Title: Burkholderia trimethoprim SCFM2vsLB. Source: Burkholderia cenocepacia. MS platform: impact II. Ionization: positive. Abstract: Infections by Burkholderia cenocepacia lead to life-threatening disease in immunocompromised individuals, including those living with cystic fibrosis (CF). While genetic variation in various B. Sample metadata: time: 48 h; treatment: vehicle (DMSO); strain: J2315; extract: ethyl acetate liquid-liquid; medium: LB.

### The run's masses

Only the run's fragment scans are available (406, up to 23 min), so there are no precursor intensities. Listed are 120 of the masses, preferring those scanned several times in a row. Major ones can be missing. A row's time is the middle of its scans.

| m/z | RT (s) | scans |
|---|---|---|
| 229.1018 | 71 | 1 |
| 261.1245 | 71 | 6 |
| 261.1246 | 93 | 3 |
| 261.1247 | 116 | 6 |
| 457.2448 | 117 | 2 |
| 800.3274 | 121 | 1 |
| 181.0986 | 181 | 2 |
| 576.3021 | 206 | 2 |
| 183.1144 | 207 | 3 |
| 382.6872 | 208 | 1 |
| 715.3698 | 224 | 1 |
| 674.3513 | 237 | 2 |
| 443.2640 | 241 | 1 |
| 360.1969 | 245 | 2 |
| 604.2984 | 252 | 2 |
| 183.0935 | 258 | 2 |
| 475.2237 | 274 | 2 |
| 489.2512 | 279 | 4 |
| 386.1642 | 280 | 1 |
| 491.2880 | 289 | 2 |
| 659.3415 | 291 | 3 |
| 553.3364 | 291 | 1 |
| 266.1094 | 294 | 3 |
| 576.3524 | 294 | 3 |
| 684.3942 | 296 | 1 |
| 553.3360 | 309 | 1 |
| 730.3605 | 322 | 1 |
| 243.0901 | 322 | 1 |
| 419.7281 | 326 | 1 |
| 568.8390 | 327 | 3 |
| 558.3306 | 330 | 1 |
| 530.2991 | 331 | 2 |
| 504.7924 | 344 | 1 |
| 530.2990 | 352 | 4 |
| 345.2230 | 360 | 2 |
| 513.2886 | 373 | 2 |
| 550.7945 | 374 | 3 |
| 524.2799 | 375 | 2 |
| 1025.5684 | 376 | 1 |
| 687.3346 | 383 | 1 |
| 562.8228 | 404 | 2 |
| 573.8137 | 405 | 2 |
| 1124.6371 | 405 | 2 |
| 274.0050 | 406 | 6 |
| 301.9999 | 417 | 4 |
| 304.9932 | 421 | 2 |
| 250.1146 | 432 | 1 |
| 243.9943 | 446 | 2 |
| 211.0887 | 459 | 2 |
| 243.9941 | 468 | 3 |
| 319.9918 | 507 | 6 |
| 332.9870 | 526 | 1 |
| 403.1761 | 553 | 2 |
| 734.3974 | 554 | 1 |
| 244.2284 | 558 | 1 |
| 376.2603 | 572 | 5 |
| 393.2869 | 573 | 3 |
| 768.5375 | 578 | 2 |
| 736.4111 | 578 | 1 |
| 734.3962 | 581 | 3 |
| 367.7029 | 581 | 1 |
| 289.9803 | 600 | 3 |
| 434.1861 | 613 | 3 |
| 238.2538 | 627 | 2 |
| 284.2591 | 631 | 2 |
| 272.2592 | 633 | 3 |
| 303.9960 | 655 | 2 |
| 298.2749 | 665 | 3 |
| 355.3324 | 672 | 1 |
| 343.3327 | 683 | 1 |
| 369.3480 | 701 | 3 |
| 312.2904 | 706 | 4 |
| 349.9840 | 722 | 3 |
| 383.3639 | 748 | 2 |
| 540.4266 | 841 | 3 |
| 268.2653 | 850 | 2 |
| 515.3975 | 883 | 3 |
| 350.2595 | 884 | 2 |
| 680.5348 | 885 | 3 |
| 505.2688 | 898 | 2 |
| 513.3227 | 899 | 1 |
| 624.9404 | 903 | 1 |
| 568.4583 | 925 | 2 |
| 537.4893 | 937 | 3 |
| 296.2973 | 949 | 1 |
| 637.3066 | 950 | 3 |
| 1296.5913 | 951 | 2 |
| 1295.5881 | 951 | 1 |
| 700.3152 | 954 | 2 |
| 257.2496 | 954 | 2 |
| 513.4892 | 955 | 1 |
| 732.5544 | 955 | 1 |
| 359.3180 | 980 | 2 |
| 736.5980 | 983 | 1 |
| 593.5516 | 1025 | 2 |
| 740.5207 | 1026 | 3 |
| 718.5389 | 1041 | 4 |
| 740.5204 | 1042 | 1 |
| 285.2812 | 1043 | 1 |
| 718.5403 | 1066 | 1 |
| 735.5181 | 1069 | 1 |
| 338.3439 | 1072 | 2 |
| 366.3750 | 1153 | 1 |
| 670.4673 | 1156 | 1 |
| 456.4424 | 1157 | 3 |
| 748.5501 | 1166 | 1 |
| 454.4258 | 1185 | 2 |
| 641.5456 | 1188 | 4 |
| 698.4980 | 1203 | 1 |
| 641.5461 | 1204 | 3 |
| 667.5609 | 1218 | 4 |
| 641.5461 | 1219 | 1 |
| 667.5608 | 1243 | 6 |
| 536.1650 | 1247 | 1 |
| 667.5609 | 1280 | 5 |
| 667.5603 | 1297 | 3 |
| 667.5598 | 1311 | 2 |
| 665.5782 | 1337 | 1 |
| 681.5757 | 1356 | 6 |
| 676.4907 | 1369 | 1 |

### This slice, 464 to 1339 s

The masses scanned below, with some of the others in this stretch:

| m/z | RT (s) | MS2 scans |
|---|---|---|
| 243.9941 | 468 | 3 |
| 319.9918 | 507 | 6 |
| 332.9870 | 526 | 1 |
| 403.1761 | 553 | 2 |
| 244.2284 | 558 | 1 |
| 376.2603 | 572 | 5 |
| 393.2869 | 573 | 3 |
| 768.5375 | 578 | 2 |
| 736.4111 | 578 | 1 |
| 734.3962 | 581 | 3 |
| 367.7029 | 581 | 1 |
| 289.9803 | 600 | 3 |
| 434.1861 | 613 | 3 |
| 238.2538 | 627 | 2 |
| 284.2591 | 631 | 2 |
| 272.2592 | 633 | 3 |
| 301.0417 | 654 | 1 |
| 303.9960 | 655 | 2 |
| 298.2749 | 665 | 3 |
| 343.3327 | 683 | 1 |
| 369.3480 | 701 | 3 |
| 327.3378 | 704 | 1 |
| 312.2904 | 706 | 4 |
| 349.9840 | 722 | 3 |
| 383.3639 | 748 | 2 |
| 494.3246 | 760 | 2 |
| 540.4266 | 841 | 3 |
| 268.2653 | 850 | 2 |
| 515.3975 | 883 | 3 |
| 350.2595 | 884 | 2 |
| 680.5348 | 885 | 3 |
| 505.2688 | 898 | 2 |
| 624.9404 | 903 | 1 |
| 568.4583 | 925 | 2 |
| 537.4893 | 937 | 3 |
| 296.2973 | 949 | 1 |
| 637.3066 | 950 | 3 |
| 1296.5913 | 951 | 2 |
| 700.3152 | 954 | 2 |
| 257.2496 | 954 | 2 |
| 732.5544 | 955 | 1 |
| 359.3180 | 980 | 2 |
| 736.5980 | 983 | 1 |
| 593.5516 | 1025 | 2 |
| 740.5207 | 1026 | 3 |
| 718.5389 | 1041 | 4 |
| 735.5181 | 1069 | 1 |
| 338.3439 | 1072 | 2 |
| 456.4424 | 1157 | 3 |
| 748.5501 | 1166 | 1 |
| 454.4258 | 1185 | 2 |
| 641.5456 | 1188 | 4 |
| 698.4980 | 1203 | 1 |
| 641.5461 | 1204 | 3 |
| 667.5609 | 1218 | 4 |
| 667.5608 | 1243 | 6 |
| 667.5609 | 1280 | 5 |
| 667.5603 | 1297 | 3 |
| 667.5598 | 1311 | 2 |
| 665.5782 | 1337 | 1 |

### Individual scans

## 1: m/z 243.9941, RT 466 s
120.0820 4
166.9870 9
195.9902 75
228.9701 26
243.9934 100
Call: Tentative composition C9H10NOS3+.

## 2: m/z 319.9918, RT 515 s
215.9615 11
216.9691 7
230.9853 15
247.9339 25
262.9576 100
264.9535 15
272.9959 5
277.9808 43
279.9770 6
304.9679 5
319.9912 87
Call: Reads as inorganic or metal-containing ion.

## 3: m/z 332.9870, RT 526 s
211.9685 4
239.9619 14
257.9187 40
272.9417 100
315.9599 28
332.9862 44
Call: Reads as inorganic or metal-containing ion.

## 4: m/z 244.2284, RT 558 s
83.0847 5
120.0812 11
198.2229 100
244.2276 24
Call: C14H30NO2+; most likely C14H29NO2 as [M+H]+. No structure assigned. Likely class: Carboxylic acids and derivatives.
Ranked candidates for C14H29NO2 [M+H]+: 2-Amino-tetradecanoic acid, CCCCCCCCCCCCC(N)C(=O)O: 0.45 | CC(C)CCCCCCCCCC(N)C(=O)O (in silico): 0.06 | something else: 0.49
Peak assignments: 244.2276 = C14H30NO2+ (precursor) | 198.2229 = C13H28N+ loss of CH2O2 | 83.0847 = C6H11+ loss of C8H19NO2

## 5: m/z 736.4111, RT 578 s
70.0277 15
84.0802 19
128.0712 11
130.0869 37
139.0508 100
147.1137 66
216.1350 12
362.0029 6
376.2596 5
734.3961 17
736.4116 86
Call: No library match. Formula: undetermined. Small ions: 84.0802 C5H10N+, 70.0277 C3H4NO+. Often a marker: 84.0802 (lysine or pipecolate immonium); isomers are possible.

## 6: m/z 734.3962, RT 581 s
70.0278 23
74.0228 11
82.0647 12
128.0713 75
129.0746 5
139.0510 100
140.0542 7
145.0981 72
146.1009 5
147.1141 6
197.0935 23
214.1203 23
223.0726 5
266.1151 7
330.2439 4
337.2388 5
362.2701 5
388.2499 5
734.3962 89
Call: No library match. Formula: undetermined. Small ions: 74.0228 C2H4NO2+, 70.0278 C3H4NO+.

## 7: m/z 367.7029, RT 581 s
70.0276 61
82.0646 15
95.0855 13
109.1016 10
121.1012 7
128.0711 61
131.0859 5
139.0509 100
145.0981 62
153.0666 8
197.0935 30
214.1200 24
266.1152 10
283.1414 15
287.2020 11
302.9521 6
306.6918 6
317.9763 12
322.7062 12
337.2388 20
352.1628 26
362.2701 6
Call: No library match. Formula: undetermined. Small ions: 131.0859 C10H11+, 109.1016 C8H13+, 70.0276 C3H4NO+.

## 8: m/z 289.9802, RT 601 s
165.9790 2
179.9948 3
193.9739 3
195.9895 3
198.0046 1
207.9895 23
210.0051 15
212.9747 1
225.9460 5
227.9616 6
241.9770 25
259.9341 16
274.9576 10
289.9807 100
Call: Reads as inorganic or metal-containing ion.

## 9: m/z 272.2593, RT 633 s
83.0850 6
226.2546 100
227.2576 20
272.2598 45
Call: Tentatively 2-aminohexadecanoic acid, CCCCCCCCCCCCCCC(N)C(=O)O or a related isomer (C16H33NO2, [M+H]+).
Peak assignments: 272.2598 = C16H34NO2+ (precursor) | 226.2546 = C15H32N+ loss of CH2O2 | 83.0850 = C6H11+ loss of C10H23NO2

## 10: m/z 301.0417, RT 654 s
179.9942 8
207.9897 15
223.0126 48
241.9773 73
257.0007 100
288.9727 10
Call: Probably not a sample metabolite as such: iron adduct ion, FeC8H21O6S+.

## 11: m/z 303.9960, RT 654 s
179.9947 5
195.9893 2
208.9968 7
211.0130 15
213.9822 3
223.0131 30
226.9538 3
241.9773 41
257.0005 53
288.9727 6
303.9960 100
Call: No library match. Tentative formulas, best first: C10H10NO6S2+, score 0.27.

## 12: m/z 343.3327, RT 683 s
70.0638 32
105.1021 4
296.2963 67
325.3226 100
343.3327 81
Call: Tentative composition C20H43N2O2+.
Peak assignments: 343.3327 = C20H43N2O2+ (precursor) | 325.3226 = C20H41N2O+ loss of H2O | 296.2963 = C19H38NO+ loss of CH5NO | 105.1021 = C4H13N2O+ | 70.0638 = C4H8N+

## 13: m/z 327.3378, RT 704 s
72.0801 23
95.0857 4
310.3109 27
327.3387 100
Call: [M+H]+ of C20H42N2O; probably palmitoylputrescine, CCCCCCCCCCCCCCCC(=O)NCCCCN or a near isomer.
Peak assignments: 327.3387 = C20H43N2O+ (precursor) | 310.3109 = C20H40NO+ loss of NH3 | 95.0857 = C7H11+ | 72.0801 = C4H10N+

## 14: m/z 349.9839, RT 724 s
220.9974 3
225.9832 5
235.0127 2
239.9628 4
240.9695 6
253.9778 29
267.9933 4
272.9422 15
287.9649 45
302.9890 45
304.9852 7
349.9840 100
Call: Reads as inorganic or metal-containing ion.

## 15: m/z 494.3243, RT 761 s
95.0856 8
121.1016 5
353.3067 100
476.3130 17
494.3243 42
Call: Likely the lipid LPE 19:1 (C24H48NO7P, [M+H]+).
Peak assignments: 494.3243 = C24H49NO7P+ (precursor) | 476.3130 = C24H47NO6P+ loss of H2O | 353.3067 = C22H41O3+ loss of C2H8NO4P | 121.1016 = C9H13+ | 95.0856 = C7H11+

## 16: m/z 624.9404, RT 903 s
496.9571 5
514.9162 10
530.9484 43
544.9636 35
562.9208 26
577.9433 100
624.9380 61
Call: Reads as inorganic or metal-containing ion.

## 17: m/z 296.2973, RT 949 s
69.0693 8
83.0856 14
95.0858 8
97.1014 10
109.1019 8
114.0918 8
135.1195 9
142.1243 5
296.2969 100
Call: C19H38NO+; most likely C19H37NO as [M+H]+. No structure assigned.
Ranked candidates for C19H37NO [M+H]+: 1-aminononadec-10-en-2-one, CCCCCCCCC=CCCCCCCCC(=O)CN: 0.17 | something else: 0.83
Peak assignments: 296.2969 = C19H38NO+ (precursor) | 142.1243 = C8H16NO+ loss of C11H22 | 114.0918 = C6H12NO+ loss of C13H26 | 109.1019 = C8H13+ loss of C11H25NO | 97.1014 = C7H13+ loss of C12H25NO | 95.0858 = C7H11+ | 83.0856 = C6H11+ | 69.0693 = C5H9+

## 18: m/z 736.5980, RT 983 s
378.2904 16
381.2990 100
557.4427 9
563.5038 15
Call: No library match. Tentative formulas, best first: C44H83NO5P+, score 0.09.

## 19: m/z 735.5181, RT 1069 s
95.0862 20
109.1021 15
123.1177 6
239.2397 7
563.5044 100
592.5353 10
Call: Tentative composition C39H76O10P+.
Peak assignments: 563.5044 = C36H67O4+ loss of C3H9O6P | 123.1177 = C9H15+ | 109.1021 = C8H13+ | 95.0862 = C7H11+

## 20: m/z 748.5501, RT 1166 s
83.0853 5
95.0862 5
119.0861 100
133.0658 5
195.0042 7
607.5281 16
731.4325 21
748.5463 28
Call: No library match. Tentative formulas, best first: C40H79NO9P+, score 0.25. Precursor loses C2H8NO4P to 607.5281. Small ions: 83.0853 C6H11+.

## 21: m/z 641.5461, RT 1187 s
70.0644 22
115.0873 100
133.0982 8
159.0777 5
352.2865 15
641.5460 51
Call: C37H73N2O6+; most likely C37H72N2O6 as [M+H]+. No structure assigned.
Peak assignments: 641.5460 = C37H73N2O6+ (precursor) | 352.2865 = C21H38NO3+ | 159.0777 = C6H11N2O3+ | 133.0982 = C5H13N2O2+ | 115.0873 = C5H11N2O+ | 70.0644 = C4H8N+

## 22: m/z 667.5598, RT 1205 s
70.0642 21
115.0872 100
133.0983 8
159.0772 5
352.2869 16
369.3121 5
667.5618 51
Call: Tentative composition C39H75N2O6+. Likely class: Carboxylic acids and derivatives.
Peak assignments: 667.5618 = C39H75N2O6+ (precursor) | 369.3121 = C21H41N2O3+ | 159.0772 = C6H11N2O3+ | 133.0983 = C5H13N2O2+ | 115.0872 = C5H11N2O+ | 70.0642 = C4H8N+

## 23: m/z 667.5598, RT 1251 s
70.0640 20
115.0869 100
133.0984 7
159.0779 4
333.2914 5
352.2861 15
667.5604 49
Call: Tentative composition C39H75N2O6+. Likely class: Carboxylic acids and derivatives.
Peak assignments: 667.5604 = C39H75N2O6+ (precursor) | 352.2861 = C21H38NO3+ | 333.2914 = C21H37N2O+ | 159.0779 = C6H11N2O3+ | 133.0984 = C5H13N2O2+ | 115.0869 = C5H11N2O+ | 70.0640 = C4H8N+

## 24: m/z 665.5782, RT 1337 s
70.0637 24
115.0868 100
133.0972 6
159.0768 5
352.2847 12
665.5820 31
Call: Tentatively CCCCCCCCCC=CCCCCCCCCCC(=O)OC(CCCCCC)CCCCCCC(=O)NC(CCCN)C(=O)O or a related isomer (C40H76N2O5, [M+H]+).
Peak assignments: 665.5820 = C40H77N2O5+ (precursor) | 352.2847 = C21H38NO3+ | 159.0768 = C6H11N2O3+ | 133.0972 = C5H13N2O2+ | 115.0868 = C5H11N2O+ | 70.0637 = C4H8N+

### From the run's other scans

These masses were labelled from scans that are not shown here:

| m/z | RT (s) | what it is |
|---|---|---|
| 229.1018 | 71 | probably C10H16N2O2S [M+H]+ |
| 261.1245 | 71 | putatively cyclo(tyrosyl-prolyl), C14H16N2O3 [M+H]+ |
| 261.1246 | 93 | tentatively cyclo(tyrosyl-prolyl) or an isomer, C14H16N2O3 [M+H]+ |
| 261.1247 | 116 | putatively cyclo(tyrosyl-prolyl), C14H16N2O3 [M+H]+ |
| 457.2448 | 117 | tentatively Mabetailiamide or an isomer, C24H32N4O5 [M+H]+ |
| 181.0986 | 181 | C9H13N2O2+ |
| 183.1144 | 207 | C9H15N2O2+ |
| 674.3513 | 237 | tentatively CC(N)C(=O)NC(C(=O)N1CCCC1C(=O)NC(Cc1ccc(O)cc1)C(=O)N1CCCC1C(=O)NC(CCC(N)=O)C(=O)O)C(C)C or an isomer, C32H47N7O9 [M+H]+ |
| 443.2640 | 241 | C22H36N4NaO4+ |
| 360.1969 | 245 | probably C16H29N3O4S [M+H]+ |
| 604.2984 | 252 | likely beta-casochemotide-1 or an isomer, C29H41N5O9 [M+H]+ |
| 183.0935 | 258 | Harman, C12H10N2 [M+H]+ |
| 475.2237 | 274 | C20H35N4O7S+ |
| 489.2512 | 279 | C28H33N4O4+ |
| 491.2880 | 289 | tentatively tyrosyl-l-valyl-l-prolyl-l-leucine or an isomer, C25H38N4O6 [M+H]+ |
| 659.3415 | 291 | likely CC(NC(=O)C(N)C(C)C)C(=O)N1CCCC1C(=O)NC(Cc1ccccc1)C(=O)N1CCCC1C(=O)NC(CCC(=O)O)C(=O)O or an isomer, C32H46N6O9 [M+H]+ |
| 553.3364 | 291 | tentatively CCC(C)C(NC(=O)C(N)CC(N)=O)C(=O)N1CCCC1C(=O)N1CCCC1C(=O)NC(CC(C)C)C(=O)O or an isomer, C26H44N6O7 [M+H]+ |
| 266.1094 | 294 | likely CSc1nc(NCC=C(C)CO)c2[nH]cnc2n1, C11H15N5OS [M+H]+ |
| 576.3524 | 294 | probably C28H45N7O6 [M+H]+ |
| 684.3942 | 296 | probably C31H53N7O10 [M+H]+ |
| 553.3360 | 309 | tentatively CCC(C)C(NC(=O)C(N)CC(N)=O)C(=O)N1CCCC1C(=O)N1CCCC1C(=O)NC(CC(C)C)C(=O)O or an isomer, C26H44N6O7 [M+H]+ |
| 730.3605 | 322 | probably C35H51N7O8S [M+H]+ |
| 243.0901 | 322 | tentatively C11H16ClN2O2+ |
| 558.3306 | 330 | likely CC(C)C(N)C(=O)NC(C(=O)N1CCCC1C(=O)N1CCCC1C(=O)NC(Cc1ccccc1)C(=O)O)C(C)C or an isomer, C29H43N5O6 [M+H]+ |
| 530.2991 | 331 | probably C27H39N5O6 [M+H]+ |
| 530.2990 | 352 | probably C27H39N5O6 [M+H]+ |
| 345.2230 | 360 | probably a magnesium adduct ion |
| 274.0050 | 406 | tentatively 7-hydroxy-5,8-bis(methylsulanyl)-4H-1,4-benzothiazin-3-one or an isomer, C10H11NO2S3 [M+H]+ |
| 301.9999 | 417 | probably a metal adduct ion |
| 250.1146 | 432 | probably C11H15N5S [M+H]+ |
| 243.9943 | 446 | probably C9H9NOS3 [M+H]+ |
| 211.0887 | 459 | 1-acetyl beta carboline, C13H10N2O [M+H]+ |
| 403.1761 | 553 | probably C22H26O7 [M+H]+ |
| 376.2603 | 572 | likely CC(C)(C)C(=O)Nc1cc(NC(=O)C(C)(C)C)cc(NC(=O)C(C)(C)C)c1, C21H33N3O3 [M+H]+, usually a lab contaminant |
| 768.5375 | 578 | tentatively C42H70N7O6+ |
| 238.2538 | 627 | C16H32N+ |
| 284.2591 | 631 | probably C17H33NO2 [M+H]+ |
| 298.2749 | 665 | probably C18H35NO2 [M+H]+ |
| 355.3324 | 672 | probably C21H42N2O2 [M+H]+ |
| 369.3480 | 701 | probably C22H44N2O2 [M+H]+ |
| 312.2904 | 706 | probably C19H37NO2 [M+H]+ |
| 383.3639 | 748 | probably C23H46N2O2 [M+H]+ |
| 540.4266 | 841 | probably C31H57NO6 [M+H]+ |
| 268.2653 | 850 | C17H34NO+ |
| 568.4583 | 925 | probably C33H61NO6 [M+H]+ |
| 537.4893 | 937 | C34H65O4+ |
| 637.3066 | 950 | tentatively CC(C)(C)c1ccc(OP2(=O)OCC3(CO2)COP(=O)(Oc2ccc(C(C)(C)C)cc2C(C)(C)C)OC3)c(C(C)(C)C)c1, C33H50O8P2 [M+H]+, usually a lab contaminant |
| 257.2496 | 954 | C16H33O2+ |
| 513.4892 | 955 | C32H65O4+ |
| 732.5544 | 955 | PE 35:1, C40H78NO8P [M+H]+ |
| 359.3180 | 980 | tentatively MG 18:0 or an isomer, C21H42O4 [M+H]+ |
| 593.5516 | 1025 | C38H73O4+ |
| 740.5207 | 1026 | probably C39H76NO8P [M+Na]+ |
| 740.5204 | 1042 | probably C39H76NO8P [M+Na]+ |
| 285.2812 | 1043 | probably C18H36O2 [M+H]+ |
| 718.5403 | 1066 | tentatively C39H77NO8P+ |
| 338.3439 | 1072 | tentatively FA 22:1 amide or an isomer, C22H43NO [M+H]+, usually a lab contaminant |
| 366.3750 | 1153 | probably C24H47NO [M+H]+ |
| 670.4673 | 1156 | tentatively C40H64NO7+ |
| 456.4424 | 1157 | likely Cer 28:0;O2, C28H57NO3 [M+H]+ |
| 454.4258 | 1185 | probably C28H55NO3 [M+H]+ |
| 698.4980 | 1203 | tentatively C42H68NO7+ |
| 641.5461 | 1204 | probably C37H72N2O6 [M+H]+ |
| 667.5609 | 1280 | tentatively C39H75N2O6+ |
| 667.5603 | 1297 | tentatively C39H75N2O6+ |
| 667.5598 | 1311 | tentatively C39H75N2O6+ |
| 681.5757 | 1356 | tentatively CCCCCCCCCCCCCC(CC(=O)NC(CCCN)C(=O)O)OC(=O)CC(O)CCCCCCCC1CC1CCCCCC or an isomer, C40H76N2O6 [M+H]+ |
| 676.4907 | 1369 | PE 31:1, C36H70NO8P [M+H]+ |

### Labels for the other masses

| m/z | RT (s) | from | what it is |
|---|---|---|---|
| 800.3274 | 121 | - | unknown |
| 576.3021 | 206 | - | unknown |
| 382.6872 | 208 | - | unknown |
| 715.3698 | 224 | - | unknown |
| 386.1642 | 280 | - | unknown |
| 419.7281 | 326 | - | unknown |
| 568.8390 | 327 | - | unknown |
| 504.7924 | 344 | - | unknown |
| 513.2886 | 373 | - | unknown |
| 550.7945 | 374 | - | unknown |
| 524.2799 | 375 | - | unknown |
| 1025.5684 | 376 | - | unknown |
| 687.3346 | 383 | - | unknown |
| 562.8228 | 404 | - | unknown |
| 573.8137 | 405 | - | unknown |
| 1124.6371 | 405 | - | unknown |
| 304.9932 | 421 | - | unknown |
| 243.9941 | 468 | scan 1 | tentatively C9H10NOS3+ |
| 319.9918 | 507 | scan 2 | probably an inorganic or metal-containing ion |
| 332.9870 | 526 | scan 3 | probably an inorganic or metal-containing ion |
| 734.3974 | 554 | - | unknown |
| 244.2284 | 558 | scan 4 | probably C14H29NO2 [M+H]+ |
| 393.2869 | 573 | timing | probably [M+NH4]+ of the molecule that gives 376.2603 (C21H33N3O3), usually a lab contaminant |
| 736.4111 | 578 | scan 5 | unknown |
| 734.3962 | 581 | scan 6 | unknown |
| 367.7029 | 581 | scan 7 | unknown |
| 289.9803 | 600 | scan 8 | probably an inorganic or metal-containing ion |
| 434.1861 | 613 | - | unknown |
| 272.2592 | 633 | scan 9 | tentatively 2-aminohexadecanoic acid or an isomer, C16H33NO2 [M+H]+ |
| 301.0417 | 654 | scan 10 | probably an iron adduct ion |
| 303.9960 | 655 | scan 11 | unknown |
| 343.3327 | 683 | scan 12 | tentatively C20H43N2O2+ |
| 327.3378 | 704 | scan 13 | likely palmitoylputrescine or an isomer, C20H42N2O [M+H]+ |
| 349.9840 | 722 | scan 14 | probably an inorganic or metal-containing ion |
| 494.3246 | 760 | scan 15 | likely LPE 19:1, C24H48NO7P [M+H]+ |
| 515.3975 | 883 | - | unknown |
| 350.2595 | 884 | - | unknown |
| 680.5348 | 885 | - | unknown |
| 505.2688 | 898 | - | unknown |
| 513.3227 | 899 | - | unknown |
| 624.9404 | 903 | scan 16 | probably an inorganic or metal-containing ion |
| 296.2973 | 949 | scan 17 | probably C19H37NO [M+H]+ |
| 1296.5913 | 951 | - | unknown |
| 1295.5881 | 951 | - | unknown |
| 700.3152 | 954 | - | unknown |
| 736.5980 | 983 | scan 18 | unknown |
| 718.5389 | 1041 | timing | probably [M+H]+ of the molecule that gives 740.5204 (C39H76NO8P) |
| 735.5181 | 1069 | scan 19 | tentatively C39H76O10P+ |
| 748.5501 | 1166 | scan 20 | unknown |
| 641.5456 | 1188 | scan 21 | probably C37H72N2O6 [M+H]+ |
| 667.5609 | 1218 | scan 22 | tentatively C39H75N2O6+ |
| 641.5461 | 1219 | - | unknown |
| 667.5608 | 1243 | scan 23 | tentatively C39H75N2O6+ |
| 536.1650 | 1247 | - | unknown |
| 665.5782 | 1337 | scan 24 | tentatively CCCCCCCCCC=CCCCCCCCCCC(=O)OC(CCCCCC)CCCCCCC(=O)NC(CCCN)C(=O)O or an isomer, C40H76N2O5 [M+H]+ |

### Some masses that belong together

- At 572 s, 2 masses probably come from one molecule, likely CC(C)(C)C(=O)Nc1cc(NC(=O)C(C)(C)C)cc(NC(=O)C(C)(C)C)c1 (C21H33N3O3), usually a lab contaminant: 376.2603 [M+H]+ and 393.2869 [M+NH4]+.
- At 1042 s, 2 masses probably come from one molecule, C39H76NO8P: 740.5204 [M+Na]+ and 718.5389 [M+H]+.